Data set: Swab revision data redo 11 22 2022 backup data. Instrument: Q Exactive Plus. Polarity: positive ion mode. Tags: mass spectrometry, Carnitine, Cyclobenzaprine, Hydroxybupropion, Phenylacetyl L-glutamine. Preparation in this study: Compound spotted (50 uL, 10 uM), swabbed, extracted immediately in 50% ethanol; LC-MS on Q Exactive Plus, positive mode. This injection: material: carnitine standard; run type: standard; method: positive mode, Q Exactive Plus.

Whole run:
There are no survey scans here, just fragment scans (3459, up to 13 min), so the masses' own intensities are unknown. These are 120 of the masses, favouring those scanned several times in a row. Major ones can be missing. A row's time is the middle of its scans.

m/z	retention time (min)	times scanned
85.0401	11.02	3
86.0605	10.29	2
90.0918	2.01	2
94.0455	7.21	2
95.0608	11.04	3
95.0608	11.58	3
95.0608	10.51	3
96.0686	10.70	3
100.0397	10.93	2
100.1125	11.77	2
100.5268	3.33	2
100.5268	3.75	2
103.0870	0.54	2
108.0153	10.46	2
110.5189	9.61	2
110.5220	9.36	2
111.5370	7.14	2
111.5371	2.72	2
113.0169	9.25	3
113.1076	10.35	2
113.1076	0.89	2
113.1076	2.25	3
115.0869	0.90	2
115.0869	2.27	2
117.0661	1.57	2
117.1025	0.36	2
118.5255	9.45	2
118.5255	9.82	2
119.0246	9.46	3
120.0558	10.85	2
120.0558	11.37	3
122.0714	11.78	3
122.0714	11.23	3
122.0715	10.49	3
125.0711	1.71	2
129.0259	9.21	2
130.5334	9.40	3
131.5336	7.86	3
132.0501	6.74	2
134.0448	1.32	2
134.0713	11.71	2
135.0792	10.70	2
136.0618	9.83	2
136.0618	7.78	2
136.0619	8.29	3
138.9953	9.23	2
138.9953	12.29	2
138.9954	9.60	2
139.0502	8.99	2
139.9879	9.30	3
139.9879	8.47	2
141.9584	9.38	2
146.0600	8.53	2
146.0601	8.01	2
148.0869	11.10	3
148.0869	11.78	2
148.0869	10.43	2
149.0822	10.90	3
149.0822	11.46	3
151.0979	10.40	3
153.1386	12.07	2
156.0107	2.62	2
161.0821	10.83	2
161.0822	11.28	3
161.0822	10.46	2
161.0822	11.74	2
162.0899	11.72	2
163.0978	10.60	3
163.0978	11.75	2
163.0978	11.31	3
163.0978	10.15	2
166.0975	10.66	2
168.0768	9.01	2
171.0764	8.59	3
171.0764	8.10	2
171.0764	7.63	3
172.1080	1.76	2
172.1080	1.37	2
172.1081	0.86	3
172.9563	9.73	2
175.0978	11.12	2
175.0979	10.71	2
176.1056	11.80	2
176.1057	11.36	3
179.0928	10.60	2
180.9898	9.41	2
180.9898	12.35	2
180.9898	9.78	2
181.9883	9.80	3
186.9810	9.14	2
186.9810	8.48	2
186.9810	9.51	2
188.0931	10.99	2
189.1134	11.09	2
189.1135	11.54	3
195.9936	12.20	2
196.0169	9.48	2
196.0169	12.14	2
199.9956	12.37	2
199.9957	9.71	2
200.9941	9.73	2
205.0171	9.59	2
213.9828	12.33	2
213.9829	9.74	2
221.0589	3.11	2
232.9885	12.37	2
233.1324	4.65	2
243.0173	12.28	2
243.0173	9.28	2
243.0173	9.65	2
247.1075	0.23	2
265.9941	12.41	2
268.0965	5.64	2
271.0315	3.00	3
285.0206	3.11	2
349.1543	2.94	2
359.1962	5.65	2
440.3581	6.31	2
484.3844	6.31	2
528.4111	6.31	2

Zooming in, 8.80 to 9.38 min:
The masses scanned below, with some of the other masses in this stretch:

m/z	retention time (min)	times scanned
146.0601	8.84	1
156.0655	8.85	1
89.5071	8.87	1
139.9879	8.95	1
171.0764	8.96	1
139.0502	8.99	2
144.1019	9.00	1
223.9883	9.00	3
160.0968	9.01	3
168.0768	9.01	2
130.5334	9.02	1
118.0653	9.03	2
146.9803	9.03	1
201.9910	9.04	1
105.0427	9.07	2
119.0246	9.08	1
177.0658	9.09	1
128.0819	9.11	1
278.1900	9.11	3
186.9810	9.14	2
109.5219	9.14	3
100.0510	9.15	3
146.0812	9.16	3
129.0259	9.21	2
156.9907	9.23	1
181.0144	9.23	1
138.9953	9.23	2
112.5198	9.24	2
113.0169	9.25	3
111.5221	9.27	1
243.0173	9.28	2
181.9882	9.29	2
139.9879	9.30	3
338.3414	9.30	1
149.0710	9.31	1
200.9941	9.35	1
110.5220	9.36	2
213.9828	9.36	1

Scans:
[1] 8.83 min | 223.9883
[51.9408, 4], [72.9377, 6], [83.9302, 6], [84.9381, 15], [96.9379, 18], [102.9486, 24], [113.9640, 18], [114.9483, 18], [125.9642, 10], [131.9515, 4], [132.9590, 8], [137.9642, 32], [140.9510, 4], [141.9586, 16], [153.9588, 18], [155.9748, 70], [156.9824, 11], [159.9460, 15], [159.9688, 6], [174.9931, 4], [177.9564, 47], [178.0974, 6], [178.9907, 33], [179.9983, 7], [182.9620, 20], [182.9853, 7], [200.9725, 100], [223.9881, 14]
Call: Reads as inorganic or metal-containing ion. Estimated probability 0.80.

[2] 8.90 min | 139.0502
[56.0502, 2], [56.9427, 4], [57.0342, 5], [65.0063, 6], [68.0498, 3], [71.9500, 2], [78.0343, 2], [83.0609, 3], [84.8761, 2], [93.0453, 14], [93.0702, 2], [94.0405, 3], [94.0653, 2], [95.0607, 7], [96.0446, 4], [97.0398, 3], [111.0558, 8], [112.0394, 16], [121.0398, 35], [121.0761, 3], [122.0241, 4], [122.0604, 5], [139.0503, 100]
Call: Likely formula C6H6N2O2 ([M+H]+, ion C6H7N2O2+). Estimated probability 0.76.
Possible structures for C6H6N2O2 [M+H]+ (probability):
2-aminonicotinic acid, Nc1ncccc1C(=O)O, p=0.15
6-aminonicotinic acid, Nc1ccc(C(=O)O)cn1, p=0.04
not listed, p=0.81
Annotated peaks:
56.0502 C3H6N+ (C3HNO2 lost)
57.0342 C3H5O+ (C3H2N2O lost)
68.0498 C4H6N+ (C2HNO2 lost)
78.0343 C5H4N+ (CH3NO2 lost)
83.0609 C4H7N2+ (C2O2 lost)
93.0453 C5H5N2+ (CH2O2 lost)
95.0607 C5H7N2+ (CO2 lost)
96.0446 C5H6NO+ (HNCO lost)
97.0398 C4H5N2O+ (C2H2O lost)
111.0558 C5H7N2O+ (CO lost)
112.0394 C5H6NO2+ (HCN lost)
121.0398 C6H5N2O+ (H2O lost)
122.0241 C6H4NO2+ (NH3 lost)
139.0503 precursor

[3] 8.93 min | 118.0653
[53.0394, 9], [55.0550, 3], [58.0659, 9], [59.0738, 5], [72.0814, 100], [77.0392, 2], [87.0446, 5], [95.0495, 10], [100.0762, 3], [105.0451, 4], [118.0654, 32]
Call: Tentative composition C8H8N+. Some main peaks are unassigned, so the spectrum may be mixed.

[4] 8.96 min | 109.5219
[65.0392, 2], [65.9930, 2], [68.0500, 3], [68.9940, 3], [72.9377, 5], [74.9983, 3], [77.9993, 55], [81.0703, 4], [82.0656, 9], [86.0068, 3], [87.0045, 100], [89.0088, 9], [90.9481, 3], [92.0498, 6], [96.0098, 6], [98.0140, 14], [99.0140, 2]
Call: No annotation.

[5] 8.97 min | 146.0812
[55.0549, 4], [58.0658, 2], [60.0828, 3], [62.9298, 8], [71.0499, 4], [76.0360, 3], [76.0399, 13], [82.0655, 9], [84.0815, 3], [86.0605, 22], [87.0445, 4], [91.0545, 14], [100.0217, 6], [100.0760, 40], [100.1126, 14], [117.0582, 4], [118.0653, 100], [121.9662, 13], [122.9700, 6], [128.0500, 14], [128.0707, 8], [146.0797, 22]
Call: Likely formula C6H11NO3 ([M+H]+, ion C6H12NO3+).

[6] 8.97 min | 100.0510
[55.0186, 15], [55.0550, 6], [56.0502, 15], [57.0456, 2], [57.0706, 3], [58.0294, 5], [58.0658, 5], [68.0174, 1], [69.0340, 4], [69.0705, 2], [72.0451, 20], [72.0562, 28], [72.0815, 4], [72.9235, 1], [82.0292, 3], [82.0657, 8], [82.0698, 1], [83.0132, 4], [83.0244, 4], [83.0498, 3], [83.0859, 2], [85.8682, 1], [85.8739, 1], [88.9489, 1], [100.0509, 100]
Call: Tentative composition C3H6N3O+.

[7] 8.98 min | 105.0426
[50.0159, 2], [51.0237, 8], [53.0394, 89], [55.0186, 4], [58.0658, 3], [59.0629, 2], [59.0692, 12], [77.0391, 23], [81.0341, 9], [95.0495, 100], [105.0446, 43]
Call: Low-mass fragments fit 53.0394 C4H5+, 51.0237 C4H3+.

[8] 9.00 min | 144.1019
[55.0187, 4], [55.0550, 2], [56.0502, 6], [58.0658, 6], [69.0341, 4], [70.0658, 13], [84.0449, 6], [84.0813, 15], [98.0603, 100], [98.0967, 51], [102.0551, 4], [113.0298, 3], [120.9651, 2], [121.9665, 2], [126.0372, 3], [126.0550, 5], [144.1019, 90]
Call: The ion is C7H14NO2+. This scan alone may not settle the call. Estimated probability 0.98.
Annotated peaks:
56.0502 C3H6N+ (C4H8O2 lost)
58.0658 C3H8N+ (C4H6O2 lost)
69.0341 C4H5O+ (C3H9NO lost)
70.0658 C4H8N+ (C3H6O2 lost)
84.0449 C4H6NO+ (C3H8O lost)
84.0813 C5H10N+ (C2H4O2 lost)
98.0603 C5H8NO+ (C2H6O lost)
98.0967 C6H12N+ (CH2O2 lost)
102.0551 C4H8NO2+ (C3H6 lost)
144.1019 precursor

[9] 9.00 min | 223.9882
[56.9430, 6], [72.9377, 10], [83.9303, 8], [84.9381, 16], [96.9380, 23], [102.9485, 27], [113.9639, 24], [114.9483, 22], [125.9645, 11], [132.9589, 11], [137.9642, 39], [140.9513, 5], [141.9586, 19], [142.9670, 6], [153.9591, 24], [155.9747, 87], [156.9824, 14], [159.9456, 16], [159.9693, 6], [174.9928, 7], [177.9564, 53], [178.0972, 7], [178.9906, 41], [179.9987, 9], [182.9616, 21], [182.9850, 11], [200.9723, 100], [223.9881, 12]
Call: Reads as inorganic or metal-containing ion. Estimated probability 0.80.

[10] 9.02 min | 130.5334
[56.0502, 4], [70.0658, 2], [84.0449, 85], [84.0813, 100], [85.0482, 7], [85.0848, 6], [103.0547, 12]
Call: No annotation.

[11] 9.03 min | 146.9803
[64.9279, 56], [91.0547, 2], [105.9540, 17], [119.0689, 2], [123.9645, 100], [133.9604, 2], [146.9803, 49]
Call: Reads as inorganic or metal-containing ion. Estimated probability 0.80.

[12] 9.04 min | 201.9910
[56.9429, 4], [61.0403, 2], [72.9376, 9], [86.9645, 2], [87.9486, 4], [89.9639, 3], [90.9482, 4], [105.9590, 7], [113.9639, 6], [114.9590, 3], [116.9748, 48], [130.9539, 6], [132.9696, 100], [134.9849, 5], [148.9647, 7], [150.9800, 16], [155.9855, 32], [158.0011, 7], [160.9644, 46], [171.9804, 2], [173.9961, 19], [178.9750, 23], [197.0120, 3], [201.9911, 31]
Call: Reads as inorganic or metal-containing ion. Estimated probability 0.80.

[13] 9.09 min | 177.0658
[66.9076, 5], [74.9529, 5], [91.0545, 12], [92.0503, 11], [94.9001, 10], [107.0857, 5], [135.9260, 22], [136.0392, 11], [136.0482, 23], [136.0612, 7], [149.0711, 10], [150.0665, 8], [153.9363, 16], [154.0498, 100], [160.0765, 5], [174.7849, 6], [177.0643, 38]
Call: Tentative composition C9H9N2O2+. The call may need more than this one scan. Some main peaks are unassigned, so the spectrum may be mixed.

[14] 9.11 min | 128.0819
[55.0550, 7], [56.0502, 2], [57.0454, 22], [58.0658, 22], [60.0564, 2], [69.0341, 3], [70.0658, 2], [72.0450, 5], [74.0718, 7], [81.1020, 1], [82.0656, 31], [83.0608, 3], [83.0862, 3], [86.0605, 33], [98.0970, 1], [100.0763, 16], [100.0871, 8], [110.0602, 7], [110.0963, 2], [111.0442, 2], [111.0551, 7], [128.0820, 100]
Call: The ion is C5H10N3O+. Estimated probability 1.00.
Annotated peaks:
55.0550 C4H7+ (CH3N3O lost)
56.0502 C3H6N+ (C2H4N2O lost)
57.0454 C2H5N2+ (C3H5NO lost)
58.0658 C3H8N+ (C2H2N2O lost)
69.0341 C4H5O+ (CH5N3 lost)
70.0658 C4H8N+ (CH2N2O lost)
72.0450 C3H6NO+ (C2H4N2 lost)
83.0608 C4H7N2+ (CH3NO lost)
86.0605 C4H8NO+ (CH2N2 lost)
100.0871 C4H10N3+ (CO lost)
111.0551 C5H7N2O+ (NH3 lost)
128.0820 precursor

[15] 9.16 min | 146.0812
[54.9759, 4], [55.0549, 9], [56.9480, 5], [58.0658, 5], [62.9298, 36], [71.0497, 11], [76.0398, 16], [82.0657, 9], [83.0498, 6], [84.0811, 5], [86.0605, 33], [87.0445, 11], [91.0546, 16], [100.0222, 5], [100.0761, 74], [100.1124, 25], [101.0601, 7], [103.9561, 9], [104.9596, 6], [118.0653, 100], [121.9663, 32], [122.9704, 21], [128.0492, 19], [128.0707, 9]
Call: Likely formula C6H11NO3 ([M+H]+, ion C6H12NO3+).

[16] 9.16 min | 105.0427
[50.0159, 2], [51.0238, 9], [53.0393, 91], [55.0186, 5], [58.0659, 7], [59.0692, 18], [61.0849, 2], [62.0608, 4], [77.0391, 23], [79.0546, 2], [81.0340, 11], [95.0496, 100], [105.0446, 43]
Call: Low-mass fragments fit 53.0393 C4H5+, 51.0238 C4H3+.

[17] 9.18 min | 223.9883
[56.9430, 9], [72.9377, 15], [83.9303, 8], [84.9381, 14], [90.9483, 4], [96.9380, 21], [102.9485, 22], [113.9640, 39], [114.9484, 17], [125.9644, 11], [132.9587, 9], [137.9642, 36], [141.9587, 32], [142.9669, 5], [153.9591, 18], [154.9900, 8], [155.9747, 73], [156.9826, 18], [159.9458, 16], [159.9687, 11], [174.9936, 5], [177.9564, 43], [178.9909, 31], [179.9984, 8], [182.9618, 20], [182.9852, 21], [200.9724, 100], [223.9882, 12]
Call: Reads as inorganic or metal-containing ion. Estimated probability 0.80.

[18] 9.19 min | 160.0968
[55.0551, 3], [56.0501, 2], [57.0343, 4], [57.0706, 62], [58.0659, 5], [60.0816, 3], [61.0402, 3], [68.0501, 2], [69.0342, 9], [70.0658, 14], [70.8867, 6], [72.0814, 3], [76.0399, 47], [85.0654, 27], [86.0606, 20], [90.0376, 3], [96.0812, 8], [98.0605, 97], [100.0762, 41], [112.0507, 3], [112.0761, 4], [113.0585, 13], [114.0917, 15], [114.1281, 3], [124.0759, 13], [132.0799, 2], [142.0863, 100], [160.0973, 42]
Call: The ion is C7H14NO3+. Estimated probability 1.00.
Annotated peaks:
57.0343 C3H5O+
57.0706 C4H9+
58.0659 C3H8N+
69.0342 C4H5O+ (C3H9NO2 lost)
70.0658 C4H8N+ (C3H6O3 lost)
76.0399 C2H6NO2+ (C5H8O lost)
85.0654 C5H9O+ (C2H5NO2 lost)
86.0606 C4H8NO+ (C3H6O2 lost)
96.0812 C6H10N+ (CH2O2 + H2O lost)
98.0605 C5H8NO+ (C2H6O2 lost)
100.0762 C5H10NO+ (C2H4O2 lost)
114.0917 C6H12NO+ (CH2O2 lost)
124.0759 C7H10NO+ (2 H2O lost)
142.0863 C7H12NO2+ (H2O lost)
160.0973 precursor

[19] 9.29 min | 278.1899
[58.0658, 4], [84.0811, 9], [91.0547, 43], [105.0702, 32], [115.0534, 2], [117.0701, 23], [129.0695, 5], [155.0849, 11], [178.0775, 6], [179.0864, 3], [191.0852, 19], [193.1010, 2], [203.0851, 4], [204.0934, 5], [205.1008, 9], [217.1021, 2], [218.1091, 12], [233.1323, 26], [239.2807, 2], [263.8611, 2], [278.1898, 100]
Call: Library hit: Amitriptyline; C20H23N; [M+H]+; CN(C)CCC=C1c2ccccc2CCc2ccccc21.
Annotated peaks:
58.0658 C3H8N+ dimethyliminium
84.0811 C5H10N+
91.0547 C7H7+ benzyl/tropylium
105.0702 C8H9+
115.0534 C9H7+
117.0701 C9H9+
129.0695 C10H9+
155.0849 C12H11+
178.0775 C14H10+•
179.0864 C14H11+ (C6H13N lost)
191.0852 C15H11+ (C5H13N lost)
193.1010 C15H13+ (C5H11N lost)
204.0934 C16H12+•
205.1008 C16H13+ from *C=C1c2ccccc2CCc2ccccc21
218.1091 C17H14+•
233.1323 C18H17+ (C2H7N lost)
278.1898 precursor

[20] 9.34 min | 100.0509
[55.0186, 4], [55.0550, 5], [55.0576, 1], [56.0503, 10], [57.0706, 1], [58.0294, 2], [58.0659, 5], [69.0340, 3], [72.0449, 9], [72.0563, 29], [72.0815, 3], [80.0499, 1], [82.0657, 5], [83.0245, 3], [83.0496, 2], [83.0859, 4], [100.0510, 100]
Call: Tentative composition C3H6N3O+.

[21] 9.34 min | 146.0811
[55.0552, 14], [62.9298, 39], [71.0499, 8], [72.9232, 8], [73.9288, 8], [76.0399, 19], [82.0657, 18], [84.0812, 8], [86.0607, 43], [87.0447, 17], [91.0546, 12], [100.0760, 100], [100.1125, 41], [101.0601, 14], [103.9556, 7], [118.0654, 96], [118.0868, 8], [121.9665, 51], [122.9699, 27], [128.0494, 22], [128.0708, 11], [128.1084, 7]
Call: Likely formula C6H11NO3 ([M+H]+, ion C6H12NO3+).

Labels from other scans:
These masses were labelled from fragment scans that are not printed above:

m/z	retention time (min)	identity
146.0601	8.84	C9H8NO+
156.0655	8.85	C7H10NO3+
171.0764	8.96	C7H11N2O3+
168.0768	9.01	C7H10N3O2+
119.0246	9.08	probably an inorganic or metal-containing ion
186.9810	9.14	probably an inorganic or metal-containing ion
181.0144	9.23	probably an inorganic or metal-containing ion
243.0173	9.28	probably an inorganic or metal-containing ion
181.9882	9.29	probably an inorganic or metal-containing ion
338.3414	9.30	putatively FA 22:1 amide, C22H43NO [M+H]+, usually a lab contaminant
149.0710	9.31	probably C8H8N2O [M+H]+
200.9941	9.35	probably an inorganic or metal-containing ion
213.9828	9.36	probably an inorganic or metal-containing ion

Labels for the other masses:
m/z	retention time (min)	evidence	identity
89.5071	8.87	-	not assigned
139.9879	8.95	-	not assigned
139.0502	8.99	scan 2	probably C6H6N2O2 [M+H]+
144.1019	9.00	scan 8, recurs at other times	probably C7H14NO2+ (perhaps background, or a peak's tail)
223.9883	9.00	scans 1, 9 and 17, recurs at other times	probably an inorganic or metal-containing ion (perhaps background, or a peak's tail)
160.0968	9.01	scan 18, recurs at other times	C7H14NO3+ (perhaps background, or a peak's tail)
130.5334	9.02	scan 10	not assigned
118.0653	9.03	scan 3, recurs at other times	tentatively C8H8N+ (the spectrum may be mixed) (perhaps background, or a peak's tail)
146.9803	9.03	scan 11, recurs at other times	probably an inorganic or metal-containing ion (perhaps background, or a peak's tail)
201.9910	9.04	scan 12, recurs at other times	probably an inorganic or metal-containing ion (perhaps background, or a peak's tail)
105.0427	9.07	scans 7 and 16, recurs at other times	not assigned (perhaps background, or a peak's tail)
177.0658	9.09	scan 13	tentatively C9H9N2O2+ (the spectrum may be mixed)
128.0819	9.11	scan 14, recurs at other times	C5H10N3O+ (perhaps background, or a peak's tail)
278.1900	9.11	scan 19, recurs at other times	putatively Amitriptyline, C20H23N [M+H]+ (perhaps background, or a peak's tail)
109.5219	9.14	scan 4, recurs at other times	not assigned (perhaps background, or a peak's tail)
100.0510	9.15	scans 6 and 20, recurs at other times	tentatively C3H6N3O+ (perhaps background, or a peak's tail)
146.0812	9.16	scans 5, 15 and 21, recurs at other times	probably C6H11NO3 [M+H]+ (perhaps background, or a peak's tail)
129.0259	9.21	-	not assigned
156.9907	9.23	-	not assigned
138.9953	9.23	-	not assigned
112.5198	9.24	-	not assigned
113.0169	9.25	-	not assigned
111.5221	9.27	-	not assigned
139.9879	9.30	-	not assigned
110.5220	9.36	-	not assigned